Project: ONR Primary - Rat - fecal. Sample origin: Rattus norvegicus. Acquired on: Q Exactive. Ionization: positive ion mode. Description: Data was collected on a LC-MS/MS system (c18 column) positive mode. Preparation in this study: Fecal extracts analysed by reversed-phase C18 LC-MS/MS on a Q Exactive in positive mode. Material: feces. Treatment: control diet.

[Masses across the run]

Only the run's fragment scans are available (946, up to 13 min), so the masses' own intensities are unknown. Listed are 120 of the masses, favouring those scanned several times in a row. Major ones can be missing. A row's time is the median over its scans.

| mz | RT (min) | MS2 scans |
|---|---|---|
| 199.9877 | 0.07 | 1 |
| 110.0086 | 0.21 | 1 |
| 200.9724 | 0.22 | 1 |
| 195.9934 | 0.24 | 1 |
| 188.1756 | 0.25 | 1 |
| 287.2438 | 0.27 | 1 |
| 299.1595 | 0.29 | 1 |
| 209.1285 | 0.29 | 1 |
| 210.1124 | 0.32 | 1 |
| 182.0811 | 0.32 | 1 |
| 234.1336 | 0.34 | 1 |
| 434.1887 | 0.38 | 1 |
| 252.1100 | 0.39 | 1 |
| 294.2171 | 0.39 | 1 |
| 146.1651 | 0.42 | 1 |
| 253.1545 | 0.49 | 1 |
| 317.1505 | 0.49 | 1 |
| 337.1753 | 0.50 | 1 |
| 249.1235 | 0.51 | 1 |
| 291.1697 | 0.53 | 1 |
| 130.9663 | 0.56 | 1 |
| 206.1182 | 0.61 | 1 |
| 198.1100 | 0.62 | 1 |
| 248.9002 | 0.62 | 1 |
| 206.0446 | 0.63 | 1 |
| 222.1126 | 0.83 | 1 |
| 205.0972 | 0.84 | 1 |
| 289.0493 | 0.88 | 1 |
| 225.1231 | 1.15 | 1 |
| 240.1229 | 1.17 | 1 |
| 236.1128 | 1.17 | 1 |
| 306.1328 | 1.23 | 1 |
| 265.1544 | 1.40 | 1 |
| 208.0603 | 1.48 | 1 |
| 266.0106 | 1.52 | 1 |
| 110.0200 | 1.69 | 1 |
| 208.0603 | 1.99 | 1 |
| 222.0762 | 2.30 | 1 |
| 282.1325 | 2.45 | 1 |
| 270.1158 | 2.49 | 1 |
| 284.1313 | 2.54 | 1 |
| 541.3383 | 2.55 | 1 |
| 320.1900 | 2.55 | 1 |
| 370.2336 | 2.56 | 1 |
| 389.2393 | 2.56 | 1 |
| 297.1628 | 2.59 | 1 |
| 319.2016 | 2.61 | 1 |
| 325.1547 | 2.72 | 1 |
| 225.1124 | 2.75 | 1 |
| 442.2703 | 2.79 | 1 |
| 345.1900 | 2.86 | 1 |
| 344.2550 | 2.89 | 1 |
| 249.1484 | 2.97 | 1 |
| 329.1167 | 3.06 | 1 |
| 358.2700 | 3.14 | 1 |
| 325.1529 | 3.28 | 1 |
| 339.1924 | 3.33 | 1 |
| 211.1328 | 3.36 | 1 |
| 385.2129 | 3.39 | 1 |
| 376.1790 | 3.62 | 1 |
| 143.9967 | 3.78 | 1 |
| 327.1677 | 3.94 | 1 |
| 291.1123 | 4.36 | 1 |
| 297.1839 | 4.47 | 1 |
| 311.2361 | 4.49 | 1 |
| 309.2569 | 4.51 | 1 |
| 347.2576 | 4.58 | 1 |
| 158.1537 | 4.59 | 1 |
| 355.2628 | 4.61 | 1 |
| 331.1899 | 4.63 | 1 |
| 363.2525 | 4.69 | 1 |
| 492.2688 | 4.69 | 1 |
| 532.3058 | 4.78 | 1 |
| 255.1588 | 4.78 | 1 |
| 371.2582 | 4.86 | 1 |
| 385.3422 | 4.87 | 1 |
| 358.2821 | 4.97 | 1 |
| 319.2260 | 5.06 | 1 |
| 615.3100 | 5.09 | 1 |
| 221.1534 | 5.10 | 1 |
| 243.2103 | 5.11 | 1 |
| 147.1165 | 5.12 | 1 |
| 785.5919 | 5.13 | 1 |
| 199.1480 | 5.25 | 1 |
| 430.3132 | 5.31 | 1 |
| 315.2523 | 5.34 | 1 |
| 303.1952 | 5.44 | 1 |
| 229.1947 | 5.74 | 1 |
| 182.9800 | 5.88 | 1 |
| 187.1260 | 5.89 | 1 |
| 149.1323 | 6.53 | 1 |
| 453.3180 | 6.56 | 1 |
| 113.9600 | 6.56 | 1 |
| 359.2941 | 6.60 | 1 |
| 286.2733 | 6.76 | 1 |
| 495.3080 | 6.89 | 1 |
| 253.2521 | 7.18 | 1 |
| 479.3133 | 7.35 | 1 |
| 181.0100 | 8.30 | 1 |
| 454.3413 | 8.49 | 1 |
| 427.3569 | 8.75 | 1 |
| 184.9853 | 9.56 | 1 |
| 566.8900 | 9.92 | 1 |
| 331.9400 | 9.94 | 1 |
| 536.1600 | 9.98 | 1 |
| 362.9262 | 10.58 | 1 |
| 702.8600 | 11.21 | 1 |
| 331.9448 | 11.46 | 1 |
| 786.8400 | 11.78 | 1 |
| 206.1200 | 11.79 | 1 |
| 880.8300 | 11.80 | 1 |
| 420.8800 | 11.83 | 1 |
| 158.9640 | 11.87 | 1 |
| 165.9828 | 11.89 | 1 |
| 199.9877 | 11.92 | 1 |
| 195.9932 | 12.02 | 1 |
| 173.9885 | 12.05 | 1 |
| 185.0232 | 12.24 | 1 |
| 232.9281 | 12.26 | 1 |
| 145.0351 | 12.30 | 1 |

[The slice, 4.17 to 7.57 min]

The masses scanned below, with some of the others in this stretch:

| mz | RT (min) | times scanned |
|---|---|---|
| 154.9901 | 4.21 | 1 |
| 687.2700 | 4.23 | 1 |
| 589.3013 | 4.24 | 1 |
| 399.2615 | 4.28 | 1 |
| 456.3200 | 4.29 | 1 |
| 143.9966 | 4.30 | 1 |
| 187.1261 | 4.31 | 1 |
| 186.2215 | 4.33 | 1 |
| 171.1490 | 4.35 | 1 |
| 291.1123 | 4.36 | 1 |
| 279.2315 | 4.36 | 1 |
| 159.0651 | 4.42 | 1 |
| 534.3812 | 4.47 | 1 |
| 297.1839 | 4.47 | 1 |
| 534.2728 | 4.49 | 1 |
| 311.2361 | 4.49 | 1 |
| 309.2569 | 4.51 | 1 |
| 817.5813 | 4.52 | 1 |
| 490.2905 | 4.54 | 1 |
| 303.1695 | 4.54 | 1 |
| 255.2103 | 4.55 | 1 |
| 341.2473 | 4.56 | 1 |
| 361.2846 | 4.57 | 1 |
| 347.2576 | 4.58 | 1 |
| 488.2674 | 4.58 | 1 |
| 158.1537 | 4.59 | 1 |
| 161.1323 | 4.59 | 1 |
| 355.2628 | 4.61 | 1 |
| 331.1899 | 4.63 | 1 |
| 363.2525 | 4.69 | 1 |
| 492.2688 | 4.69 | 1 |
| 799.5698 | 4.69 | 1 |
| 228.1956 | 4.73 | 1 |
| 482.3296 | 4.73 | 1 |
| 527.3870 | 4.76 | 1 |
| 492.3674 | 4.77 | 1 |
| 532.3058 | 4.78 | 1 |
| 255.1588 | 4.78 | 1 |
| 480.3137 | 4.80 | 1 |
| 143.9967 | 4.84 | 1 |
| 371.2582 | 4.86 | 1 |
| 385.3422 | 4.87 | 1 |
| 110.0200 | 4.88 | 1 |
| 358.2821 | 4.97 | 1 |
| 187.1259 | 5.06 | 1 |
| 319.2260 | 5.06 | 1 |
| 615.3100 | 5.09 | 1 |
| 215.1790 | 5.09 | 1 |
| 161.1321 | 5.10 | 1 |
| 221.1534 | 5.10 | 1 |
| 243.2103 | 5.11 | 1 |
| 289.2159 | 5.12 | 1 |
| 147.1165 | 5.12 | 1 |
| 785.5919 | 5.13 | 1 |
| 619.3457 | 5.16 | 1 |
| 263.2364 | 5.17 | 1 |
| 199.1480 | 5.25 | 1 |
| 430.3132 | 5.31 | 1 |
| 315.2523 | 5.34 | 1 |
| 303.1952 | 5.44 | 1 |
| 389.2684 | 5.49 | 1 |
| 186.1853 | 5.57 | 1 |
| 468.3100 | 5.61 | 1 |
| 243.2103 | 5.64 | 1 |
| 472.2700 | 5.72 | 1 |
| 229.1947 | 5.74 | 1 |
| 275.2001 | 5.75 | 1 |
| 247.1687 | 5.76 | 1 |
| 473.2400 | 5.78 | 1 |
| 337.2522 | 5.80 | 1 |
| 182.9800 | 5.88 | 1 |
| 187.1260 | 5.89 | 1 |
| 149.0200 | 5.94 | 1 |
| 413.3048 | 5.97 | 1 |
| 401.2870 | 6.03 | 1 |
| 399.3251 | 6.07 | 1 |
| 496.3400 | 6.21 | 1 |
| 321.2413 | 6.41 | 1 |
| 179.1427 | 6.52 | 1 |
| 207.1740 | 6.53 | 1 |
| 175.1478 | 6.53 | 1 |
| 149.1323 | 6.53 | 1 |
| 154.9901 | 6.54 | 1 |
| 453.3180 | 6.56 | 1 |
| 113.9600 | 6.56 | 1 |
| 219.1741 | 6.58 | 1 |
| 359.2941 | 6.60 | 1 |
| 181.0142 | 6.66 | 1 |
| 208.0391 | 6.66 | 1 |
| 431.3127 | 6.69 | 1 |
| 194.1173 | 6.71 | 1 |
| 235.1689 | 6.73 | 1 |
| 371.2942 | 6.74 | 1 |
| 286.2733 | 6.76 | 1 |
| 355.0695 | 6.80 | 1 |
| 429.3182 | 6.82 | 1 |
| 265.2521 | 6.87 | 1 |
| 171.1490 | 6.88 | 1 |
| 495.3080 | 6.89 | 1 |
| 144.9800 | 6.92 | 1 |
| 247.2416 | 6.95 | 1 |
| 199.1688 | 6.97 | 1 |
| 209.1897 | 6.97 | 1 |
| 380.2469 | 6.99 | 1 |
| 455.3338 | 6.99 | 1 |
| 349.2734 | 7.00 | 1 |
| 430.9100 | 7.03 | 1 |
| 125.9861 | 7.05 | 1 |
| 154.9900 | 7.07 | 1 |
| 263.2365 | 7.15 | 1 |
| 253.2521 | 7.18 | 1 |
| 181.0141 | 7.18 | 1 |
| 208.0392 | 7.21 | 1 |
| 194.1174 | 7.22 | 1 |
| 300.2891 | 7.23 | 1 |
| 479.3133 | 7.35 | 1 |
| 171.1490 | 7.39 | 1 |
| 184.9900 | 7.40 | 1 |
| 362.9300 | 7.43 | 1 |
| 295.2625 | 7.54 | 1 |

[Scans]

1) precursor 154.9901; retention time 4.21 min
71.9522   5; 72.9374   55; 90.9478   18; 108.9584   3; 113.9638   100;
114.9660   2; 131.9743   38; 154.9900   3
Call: Likely inorganic or metal-containing ion.

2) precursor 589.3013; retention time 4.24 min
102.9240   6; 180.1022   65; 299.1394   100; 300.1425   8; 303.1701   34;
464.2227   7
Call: Tentatively C=CC1=C(C)C(Cc2[nH]c(Cc3[nH]c(C=C4NC(=O)C(C)=C4CC)c(C)c3CCC(=O)O)c(CCC(=O)O)c2C)NC1=O or a related isomer (C33H40N4O6, [M+H]+).
Assigned peaks:
180.1022 C10H14NO2+
299.1394 C17H19N2O3+
303.1701 C17H23N2O3+
464.2227 C31H30NO3+

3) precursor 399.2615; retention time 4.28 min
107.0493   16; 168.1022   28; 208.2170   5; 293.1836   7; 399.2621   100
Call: Ion C22H36N2NaO3+, likely [M+Na]+ of C22H36N2O3; structure open. Another ion of the same compound would help confirm this.
Assigned peaks:
107.0493 C7H7O+
168.1022 C9H14NO2+
293.1836 C14H26N2NaO3+
399.2621 precursor

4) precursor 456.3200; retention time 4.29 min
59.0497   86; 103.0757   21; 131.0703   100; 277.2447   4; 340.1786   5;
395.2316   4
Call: Low-mass fragments fit 131.0703 C6H11O3+, 103.0757 C5H11O2+, 59.0497 C3H7O+.

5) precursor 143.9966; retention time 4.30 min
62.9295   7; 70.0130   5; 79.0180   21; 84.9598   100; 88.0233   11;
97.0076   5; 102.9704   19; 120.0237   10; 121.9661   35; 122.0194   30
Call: Likely inorganic or metal-containing ion. A better scan would help confirm this.

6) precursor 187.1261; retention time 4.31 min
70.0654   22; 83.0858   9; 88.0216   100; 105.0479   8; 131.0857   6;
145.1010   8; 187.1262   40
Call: Tentatively 3-cyclohexyl-1,1-dimethylthiourea, CN(C)C(=S)NC1CCCCC1 or a related isomer (C9H18N2S, [M+H]+).
Possible structures for C9H18N2S [M+H]+ (probability):
3-cyclohexyl-1,1-dimethylthiourea, CN(C)C(=S)NC1CCCCC1, p=0.43
other, p=0.57
Assigned peaks:
70.0654 C4H8N+
83.0858 C6H11+
88.0216 C3H6NS+ (loss of C6H13N)
105.0479 C3H9N2S+ (loss of C6H10)
187.1262 precursor

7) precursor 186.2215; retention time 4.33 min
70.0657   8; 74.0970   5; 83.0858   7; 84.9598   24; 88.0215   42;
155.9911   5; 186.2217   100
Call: Composition C12H28N+; not identified further.

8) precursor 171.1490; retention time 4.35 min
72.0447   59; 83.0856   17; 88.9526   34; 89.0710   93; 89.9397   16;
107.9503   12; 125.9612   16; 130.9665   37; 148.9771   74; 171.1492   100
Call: Tentatively 3-Cyclohexyl-1,1-dimethylurea, CN(C)C(=O)NC1CCCCC1 (C9H18N2O, [M+H]+).

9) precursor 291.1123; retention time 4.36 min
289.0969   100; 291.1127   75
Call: Tentative composition C18H15N2O2+. A better scan would help confirm this.

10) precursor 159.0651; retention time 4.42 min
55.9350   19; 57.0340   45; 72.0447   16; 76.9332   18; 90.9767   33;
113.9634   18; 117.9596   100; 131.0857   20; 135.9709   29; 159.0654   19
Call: Tentative composition C7H11O4+. A better scan would help confirm this.

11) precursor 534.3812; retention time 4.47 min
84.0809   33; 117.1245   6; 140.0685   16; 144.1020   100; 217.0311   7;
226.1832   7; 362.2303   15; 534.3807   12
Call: Low-mass fragments fit 144.1020 C7H14NO2+, 84.0809 C5H10N+. Possible markers: 84.0809 (lysine or pipecolate immonium).

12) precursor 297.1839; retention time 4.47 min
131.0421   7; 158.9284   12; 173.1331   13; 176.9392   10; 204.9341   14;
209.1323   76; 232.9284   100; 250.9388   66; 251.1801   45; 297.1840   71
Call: Composition C20H25O2+; not identified further. A better scan would help confirm this.

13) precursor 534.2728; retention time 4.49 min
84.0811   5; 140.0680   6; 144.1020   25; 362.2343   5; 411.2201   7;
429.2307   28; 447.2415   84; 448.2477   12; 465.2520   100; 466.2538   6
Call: Low-mass fragments fit 144.1020 C7H14NO2+, 84.0811 C5H10N+.

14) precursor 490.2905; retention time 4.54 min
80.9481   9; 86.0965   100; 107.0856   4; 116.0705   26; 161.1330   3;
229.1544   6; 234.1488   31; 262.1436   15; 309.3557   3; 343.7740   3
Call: Tentative composition C26H40N3O6+. Class: Carboxylic acids and derivatives.
Assigned peaks:
86.0965 C5H12N+
116.0705 C5H10NO2+
229.1544 C11H21N2O3+
234.1488 C14H20NO2+
262.1436 C15H20NO3+

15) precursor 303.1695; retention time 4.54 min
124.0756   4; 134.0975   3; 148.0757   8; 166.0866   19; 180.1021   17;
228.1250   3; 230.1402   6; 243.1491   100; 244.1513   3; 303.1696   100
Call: Tentatively CCC1=C(C)C(=O)NC1=Cc1[nH]c(C)c(CCC(=O)O)c1C or a related isomer (C17H22N2O3, [M+H]+).
Possible structures for C17H22N2O3 [M+H]+ (probability):
CCC1=C(C)C(=O)NC1=Cc1[nH]c(C)c(CCC(=O)O)c1C, p=0.29
CCC1=C(CC)C(=Cc2[nH]cc(CCC(=O)O)c2C)NC1=O, p=0.05
CCC1=C(C)C(=O)NC1=Cc1cc(C)c(CCCC(=O)O)[nH]1, p=0.04
other, p=0.62
Assigned peaks:
124.0756 C7H10NO+
148.0757 C9H10NO+
166.0866 C9H12NO2+
180.1021 C10H14NO2+
243.1491 C15H19N2O+ (loss of C2H4O2)
303.1696 precursor

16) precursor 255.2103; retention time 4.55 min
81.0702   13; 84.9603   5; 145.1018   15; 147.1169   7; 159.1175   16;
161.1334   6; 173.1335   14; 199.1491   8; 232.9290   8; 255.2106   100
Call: Tentatively androst-5-en-3beta,17beta-diol, CC12CCC(O)CC1=CCC1C2CCC2(C)C(O)CCC12 or a related isomer (C19H30O2, [M+H-2H2O]+).
Possible structures for C19H30O2 [M+H-2H2O]+ (probability):
androst-5-en-3beta,17beta-diol, CC12CCC(O)CC1=CCC1C2CCC2(C)C(O)CCC12, p=0.39
CC12C=CCC1C1C(O)CC3CC(O)CCC3(C)C1CC2, p=0.13
Cetadiol, CC12CCC3C(CC=C4CC(O)CCC43C)C1CC(O)C2, p=0.05
other, p=0.43
Assigned peaks:
81.0702 C6H9+
145.1018 C11H13+
147.1169 C11H15+
159.1175 C12H15+ (loss of C7H12)
161.1334 C12H17+ (loss of C7H10)
173.1335 C13H17+ (loss of C6H10)
199.1491 C15H19+ (loss of C4H8)
255.2106 precursor

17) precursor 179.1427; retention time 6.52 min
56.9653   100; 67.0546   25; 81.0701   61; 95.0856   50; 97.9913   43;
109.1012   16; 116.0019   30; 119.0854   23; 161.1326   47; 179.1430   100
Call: Composition C12H19O+; not identified further.
Assigned peaks:
67.0546 C5H7+
81.0701 C6H9+ (loss of C6H10O)
95.0856 C7H11+ (loss of C5H8O)
109.1012 C8H13+ (loss of C4H6O)
119.0854 C9H11+ (loss of C3H8O)
161.1326 C12H17+ (loss of H2O)
179.1430 precursor

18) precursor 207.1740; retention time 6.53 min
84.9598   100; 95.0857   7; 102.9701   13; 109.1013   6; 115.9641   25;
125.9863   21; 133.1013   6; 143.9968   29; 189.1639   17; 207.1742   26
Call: Composition C14H23O+; not identified further. Much of the strong signal is not assigned to this ion.

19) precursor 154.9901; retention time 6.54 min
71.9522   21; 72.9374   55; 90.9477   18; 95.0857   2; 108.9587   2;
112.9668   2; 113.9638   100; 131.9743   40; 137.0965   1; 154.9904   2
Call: Likely inorganic or metal-containing ion.

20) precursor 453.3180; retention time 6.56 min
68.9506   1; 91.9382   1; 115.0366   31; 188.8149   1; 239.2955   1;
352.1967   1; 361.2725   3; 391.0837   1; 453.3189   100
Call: Ion C24H46NaO6+, likely [M+Na]+ of C24H46O6; structure open.
Possible structures for C24H46O6 [M+Na]+ (probability):
Sorbitan stearate, CCCCCCCCCCCCCCCCCC(=O)OCC(O)C1OCC(O)C1O, p=0.47
other, p=0.53
Assigned peaks:
115.0366 C3H8NaO3+
453.3189 precursor

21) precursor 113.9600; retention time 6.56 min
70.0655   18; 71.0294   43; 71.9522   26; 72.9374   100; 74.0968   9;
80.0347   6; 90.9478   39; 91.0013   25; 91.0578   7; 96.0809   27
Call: Unknown.

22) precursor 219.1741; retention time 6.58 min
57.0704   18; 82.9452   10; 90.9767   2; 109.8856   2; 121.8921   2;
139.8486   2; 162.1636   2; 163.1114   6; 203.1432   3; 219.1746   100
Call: Ion C15H23O+, likely [M+H]+ of C15H22O; structure open. A better scan would help confirm this.
Assigned peaks:
57.0704 C4H9+
163.1114 C11H15O+ (loss of C4H8)
203.1432 C14H19O+ (loss of CH4)
219.1746 precursor

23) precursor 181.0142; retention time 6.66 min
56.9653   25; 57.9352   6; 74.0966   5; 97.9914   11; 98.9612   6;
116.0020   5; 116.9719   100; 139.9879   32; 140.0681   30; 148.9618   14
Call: Likely inorganic or metal-containing ion.

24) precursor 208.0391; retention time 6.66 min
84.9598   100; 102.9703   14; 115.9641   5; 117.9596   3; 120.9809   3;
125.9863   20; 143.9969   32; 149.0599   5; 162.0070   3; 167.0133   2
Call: Likely calcium adduct ion: CaC7H10N3O2+.

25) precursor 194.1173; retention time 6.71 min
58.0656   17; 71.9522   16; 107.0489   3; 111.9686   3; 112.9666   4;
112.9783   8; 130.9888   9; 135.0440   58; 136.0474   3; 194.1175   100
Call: Ion C11H16NO2+, likely [M]+ of C11H16NO2; structure open.
Possible structures for C11H16NO2 [M]+ (probability):
(4-carboxyphenyl)methyl-trimethylazanium, C[N+](C)(C)Cc1ccc(C(=O)O)cc1, p=0.48
(3-carboxyphenyl)methyl-trimethylazanium, C[N+](C)(C)Cc1cccc(C(=O)O)c1, p=0.03
other, p=0.49
Assigned peaks:
58.0656 C3H8N+
107.0489 C7H7O+ (loss of C4H9NO)
135.0440 C8H7O2+ (loss of C3H9N)
194.1175 precursor

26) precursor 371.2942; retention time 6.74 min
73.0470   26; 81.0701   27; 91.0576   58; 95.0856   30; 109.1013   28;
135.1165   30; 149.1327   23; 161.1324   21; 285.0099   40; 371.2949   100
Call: Composition C25H39O2+; not identified further.
Assigned peaks:
81.0701 C6H9+
95.0856 C7H11+
109.1013 C8H13+
135.1165 C10H15+
149.1327 C11H17+
161.1324 C12H17+
371.2949 precursor

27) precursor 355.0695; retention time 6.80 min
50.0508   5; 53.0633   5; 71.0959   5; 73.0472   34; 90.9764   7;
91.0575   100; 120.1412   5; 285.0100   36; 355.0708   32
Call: Likely siloxane background ion.

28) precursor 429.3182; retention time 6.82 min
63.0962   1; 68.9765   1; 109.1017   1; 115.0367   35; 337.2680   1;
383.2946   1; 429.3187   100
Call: Ion C22H46NaO6+, likely [M+Na]+ of C22H46O6; structure open.
Assigned peaks:
115.0367 C3H8NaO3+
429.3187 precursor

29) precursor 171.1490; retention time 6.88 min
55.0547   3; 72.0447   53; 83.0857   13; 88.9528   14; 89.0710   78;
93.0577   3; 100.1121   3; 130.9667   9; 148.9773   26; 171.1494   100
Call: Tentatively 3-Cyclohexyl-1,1-dimethylurea, CN(C)C(=O)NC1CCCCC1 (C9H18N2O, [M+H]+).
Possible structures for C9H18N2O [M+H]+ (probability):
3-Cyclohexyl-1,1-dimethylurea, CN(C)C(=O)NC1CCCCC1, p=0.58
other, p=0.42
Assigned peaks:
72.0447 C3H6NO+ (loss of C6H13N)
83.0857 C6H11+ (loss of C3H8N2O)
89.0710 C3H9N2O+ (loss of C6H10)
100.1121 C6H14N+ (loss of C3H5NO)
171.1494 precursor

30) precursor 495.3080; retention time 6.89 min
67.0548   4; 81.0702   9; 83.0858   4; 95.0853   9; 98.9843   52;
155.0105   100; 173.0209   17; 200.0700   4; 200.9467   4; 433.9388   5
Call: Ion C24H48O8P+, likely [M+H]+ of C24H47O8P; structure open.
Assigned peaks:
81.0702 C6H9+
83.0858 C6H11+
95.0853 C7H11+
98.9843 H4O4P+
155.0105 C3H8O5P+
173.0209 C3H10O6P+

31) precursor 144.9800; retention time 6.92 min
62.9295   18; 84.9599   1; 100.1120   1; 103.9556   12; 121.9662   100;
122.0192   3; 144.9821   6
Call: Likely inorganic or metal-containing ion. A better scan would help confirm this.

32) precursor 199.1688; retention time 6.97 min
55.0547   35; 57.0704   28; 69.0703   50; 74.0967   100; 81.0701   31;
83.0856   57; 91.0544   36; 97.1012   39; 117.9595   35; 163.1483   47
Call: Composition C12H23O2+; not identified further.
Assigned peaks:
55.0547 C4H7+
57.0704 C4H9+
69.0703 C5H9+
81.0701 C6H9+
83.0856 C6H11+
91.0544 C7H7+
97.1012 C7H13+
163.1483 C12H19+ (loss of 2 H2O)

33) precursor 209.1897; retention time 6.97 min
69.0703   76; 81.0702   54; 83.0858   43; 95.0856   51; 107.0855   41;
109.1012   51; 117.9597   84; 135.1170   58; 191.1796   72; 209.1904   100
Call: Composition C14H25O+; not identified further.
Assigned peaks:
69.0703 C5H9+
81.0702 C6H9+
83.0858 C6H11+
95.0856 C7H11+
107.0855 C8H11+
109.1012 C8H13+
135.1170 C10H15+ (loss of C4H10O)
191.1796 C14H23+ (loss of H2O)
209.1904 precursor

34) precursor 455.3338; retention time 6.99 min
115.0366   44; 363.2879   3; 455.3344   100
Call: Ion C24H48NaO6+, likely [M+Na]+ of C24H48O6; structure open.
Assigned peaks:
115.0366 C3H8NaO3+
455.3344 precursor

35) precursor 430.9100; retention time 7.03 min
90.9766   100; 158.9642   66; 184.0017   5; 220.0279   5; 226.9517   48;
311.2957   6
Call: Likely salt cluster ion.

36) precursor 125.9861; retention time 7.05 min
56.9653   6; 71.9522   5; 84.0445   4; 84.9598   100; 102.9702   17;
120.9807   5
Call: Likely calcium adduct ion: CaC3H4NO2+.

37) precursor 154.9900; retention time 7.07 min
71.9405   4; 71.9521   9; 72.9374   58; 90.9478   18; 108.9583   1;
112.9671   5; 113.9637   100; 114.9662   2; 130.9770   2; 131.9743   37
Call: Likely inorganic or metal-containing ion.

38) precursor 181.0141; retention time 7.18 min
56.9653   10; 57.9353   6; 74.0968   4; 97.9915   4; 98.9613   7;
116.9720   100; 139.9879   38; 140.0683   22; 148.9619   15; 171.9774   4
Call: Likely inorganic or metal-containing ion.

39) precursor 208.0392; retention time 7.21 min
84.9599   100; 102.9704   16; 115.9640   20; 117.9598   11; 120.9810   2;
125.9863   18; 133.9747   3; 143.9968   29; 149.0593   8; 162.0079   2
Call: Likely calcium adduct ion: CaC7H10N3O2+.

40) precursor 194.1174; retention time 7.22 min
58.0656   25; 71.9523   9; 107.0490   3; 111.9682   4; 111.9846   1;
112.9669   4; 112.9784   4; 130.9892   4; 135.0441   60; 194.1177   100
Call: Ion C11H16NO2+, likely [M]+ of C11H16NO2; structure open.
Possible structures for C11H16NO2 [M]+ (probability):
(4-carboxyphenyl)methyl-trimethylazanium, C[N+](C)(C)Cc1ccc(C(=O)O)cc1, p=0.48
(3-carboxyphenyl)methyl-trimethylazanium, C[N+](C)(C)Cc1cccc(C(=O)O)c1, p=0.03
other, p=0.49
Assigned peaks:
58.0656 C3H8N+
107.0490 C7H7O+ (loss of C4H9NO)
135.0441 C8H7O2+ (loss of C3H9N)
194.1177 precursor

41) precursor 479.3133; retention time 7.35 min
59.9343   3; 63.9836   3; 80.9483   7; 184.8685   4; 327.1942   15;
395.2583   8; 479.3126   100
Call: Tentative composition C29H44NaO4+. A better scan would help confirm this.
Assigned peaks:
395.2583 C26H35O3+
479.3126 precursor

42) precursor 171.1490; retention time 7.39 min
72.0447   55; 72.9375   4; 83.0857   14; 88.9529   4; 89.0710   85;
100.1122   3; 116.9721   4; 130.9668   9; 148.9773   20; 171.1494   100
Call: Tentatively 3-Cyclohexyl-1,1-dimethylurea, CN(C)C(=O)NC1CCCCC1 (C9H18N2O, [M+H]+).
Possible structures for C9H18N2O [M+H]+ (probability):
3-Cyclohexyl-1,1-dimethylurea, CN(C)C(=O)NC1CCCCC1, p=0.58
other, p=0.42
Assigned peaks:
72.0447 C3H6NO+ (loss of C6H13N)
83.0857 C6H11+ (loss of C3H8N2O)
89.0710 C3H9N2O+ (loss of C6H10)
171.1494 precursor

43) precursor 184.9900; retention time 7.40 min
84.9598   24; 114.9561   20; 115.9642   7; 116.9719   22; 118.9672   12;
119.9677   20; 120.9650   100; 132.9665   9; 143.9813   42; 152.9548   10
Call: Likely inorganic or metal-containing ion.

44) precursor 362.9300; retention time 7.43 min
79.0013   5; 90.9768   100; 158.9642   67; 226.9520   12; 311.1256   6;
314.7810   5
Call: Likely salt cluster ion.

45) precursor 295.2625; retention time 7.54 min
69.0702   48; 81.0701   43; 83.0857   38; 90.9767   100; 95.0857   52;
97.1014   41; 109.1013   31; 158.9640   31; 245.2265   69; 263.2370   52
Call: Ion C19H35O2+, likely [M+H]+ of C19H34O2; structure open. Class: Fatty Acyls.
Assigned peaks:
69.0702 C5H9+
81.0701 C6H9+
83.0857 C6H11+
95.0857 C7H11+
97.1014 C7H13+
109.1013 C8H13+
245.2265 C18H29+
263.2370 C18H31O+ (loss of CH4O)

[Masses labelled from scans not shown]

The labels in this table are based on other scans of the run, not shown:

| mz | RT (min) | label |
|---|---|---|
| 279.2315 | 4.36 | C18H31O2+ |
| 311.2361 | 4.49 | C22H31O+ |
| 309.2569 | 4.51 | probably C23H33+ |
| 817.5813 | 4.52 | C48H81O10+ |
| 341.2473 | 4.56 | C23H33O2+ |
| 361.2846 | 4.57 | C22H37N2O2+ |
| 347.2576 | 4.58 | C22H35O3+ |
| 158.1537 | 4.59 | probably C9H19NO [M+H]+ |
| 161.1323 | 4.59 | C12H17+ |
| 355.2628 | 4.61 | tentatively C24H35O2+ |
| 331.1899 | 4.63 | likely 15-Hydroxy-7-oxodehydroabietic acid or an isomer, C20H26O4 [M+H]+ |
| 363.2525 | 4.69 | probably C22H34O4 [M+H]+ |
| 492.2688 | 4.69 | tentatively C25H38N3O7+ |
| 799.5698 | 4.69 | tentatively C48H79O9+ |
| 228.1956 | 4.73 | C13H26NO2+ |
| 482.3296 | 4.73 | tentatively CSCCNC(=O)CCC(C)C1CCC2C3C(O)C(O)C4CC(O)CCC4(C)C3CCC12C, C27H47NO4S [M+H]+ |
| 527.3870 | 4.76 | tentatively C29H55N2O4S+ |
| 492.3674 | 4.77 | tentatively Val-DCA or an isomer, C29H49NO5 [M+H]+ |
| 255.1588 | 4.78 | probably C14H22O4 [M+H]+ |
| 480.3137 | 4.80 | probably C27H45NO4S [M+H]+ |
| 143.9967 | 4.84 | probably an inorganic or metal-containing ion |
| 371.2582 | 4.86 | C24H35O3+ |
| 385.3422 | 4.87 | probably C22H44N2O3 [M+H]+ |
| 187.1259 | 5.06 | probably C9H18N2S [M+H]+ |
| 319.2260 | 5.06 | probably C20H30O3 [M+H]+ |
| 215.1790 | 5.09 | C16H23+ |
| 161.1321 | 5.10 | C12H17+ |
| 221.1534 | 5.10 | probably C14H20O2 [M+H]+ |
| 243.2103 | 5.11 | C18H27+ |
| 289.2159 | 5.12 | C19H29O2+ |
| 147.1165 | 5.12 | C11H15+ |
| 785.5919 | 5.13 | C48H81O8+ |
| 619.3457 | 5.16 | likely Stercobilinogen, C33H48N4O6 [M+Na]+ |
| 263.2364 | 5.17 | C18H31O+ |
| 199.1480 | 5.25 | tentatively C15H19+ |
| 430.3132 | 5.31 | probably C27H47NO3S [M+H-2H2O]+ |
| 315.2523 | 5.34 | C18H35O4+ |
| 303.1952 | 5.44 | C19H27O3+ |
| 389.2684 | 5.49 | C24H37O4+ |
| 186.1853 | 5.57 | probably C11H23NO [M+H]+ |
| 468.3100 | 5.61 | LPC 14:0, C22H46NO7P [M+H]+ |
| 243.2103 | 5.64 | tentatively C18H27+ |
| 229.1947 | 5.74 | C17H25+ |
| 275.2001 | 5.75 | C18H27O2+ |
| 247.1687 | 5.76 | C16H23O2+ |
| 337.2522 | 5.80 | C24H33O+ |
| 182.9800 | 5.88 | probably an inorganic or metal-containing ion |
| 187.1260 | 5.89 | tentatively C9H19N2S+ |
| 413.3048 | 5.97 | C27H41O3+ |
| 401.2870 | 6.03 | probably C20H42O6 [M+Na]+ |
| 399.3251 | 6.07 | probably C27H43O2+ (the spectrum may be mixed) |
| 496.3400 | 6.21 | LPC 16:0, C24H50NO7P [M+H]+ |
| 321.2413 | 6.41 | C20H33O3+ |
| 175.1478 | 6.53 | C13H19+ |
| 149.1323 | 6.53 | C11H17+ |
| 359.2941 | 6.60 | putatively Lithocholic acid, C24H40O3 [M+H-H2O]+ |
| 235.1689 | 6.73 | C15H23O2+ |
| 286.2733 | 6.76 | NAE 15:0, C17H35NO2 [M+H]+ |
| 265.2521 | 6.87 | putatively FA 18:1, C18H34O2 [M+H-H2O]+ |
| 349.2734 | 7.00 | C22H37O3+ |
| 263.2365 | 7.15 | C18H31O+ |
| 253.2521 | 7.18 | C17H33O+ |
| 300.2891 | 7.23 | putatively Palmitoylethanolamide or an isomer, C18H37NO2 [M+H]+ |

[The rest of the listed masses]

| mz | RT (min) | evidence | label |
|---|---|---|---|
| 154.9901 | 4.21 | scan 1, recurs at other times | probably an inorganic or metal-containing ion (perhaps background, or a peak's tail) |
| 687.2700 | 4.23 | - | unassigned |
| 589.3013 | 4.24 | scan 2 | tentatively C=CC1=C(C)C(Cc2[nH]c(Cc3[nH]c(C=C4NC(=O)C(C)=C4CC)c(C)c3CCC(=O)O)c(CCC(=O)O)c2C)NC1=O or an isomer, C33H40N4O6 [M+H]+ |
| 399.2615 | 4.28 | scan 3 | probably C22H36N2O3 [M+Na]+ |
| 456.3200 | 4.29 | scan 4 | unassigned |
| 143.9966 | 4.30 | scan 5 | probably an inorganic or metal-containing ion |
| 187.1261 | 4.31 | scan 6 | tentatively 3-cyclohexyl-1,1-dimethylthiourea or an isomer, C9H18N2S [M+H]+ |
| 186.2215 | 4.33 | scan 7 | probably C12H28N+ |
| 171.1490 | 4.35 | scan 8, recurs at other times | tentatively 3-Cyclohexyl-1,1-dimethylurea, C9H18N2O [M+H]+ (perhaps background, or a peak's tail) |
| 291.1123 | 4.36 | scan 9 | tentatively C18H15N2O2+ |
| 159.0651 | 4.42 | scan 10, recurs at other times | tentatively C7H11O4+ (perhaps background, or a peak's tail) |
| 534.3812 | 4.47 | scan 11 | unassigned |
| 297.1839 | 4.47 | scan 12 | probably C20H25O2+ |
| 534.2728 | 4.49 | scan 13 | unassigned |
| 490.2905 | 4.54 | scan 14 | tentatively C26H40N3O6+ |
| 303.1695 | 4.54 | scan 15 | tentatively CCC1=C(C)C(=O)NC1=Cc1[nH]c(C)c(CCC(=O)O)c1C or an isomer, C17H22N2O3 [M+H]+ |
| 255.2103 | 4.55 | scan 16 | tentatively androst-5-en-3beta,17beta-diol or an isomer, C19H30O2 [M+H-2H2O]+ |
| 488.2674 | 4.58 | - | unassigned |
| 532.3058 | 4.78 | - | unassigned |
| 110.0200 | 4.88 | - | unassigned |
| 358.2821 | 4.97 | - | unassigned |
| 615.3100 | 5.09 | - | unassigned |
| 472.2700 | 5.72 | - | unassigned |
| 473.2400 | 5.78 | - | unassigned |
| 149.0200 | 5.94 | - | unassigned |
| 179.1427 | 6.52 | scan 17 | C12H19O+ |
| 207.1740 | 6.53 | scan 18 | probably C14H23O+ (the spectrum may be mixed) |
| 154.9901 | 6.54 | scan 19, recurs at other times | probably an inorganic or metal-containing ion (perhaps background, or a peak's tail) |
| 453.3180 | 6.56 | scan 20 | probably C24H46O6 [M+Na]+ |
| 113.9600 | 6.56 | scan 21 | unassigned |
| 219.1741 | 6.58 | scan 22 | probably C15H22O [M+H]+ |
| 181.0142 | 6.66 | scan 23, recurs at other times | probably an inorganic or metal-containing ion (perhaps background, or a peak's tail) |
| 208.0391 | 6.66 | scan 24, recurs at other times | probably a calcium adduct ion (perhaps background, or a peak's tail) |
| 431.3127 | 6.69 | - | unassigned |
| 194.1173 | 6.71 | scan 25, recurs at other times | probably C11H16NO2 [M]+ (perhaps background, or a peak's tail) |
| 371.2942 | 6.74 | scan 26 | C25H39O2+ |
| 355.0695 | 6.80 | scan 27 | probably a siloxane background ion |
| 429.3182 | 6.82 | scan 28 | probably C22H46O6 [M+Na]+ |
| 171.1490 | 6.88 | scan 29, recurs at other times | tentatively 3-Cyclohexyl-1,1-dimethylurea, C9H18N2O [M+H]+ (perhaps background, or a peak's tail) |
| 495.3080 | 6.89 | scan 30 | probably C24H47O8P [M+H]+ |
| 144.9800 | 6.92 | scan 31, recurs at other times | probably an inorganic or metal-containing ion (perhaps background, or a peak's tail) |
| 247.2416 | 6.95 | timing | probably [M+H-2H2O]+ of the molecule that gives 265.2521 (putatively FA 18:1) |
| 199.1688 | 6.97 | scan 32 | C12H23O2+ |
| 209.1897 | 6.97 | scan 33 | C14H25O+ |
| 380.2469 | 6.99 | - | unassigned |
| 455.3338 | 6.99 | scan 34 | probably C24H48O6 [M+Na]+ |
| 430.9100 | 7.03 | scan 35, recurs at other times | probably a salt cluster ion (perhaps background, or a peak's tail) |
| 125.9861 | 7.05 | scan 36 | probably a calcium adduct ion |
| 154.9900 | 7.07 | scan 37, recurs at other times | probably an inorganic or metal-containing ion (perhaps background, or a peak's tail) |
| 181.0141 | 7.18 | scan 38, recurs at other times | probably an inorganic or metal-containing ion (perhaps background, or a peak's tail) |
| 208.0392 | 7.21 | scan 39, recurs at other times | probably a calcium adduct ion (perhaps background, or a peak's tail) |
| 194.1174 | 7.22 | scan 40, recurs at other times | probably C11H16NO2 [M]+ (perhaps background, or a peak's tail) |
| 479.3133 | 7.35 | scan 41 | tentatively C29H44NaO4+ |
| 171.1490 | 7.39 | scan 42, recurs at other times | tentatively 3-Cyclohexyl-1,1-dimethylurea, C9H18N2O [M+H]+ (perhaps background, or a peak's tail) |
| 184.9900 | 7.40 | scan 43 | probably an inorganic or metal-containing ion |
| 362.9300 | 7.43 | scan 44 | probably a salt cluster ion |
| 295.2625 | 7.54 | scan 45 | probably C19H34O2 [M+H]+ |

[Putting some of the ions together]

- At 6.87 min, 2 masses probably come from one molecule, putatively FA 18:1 (C18H34O2): 265.2521 [M+H-H2O]+ and 247.2416 [M+H-2H2O]+.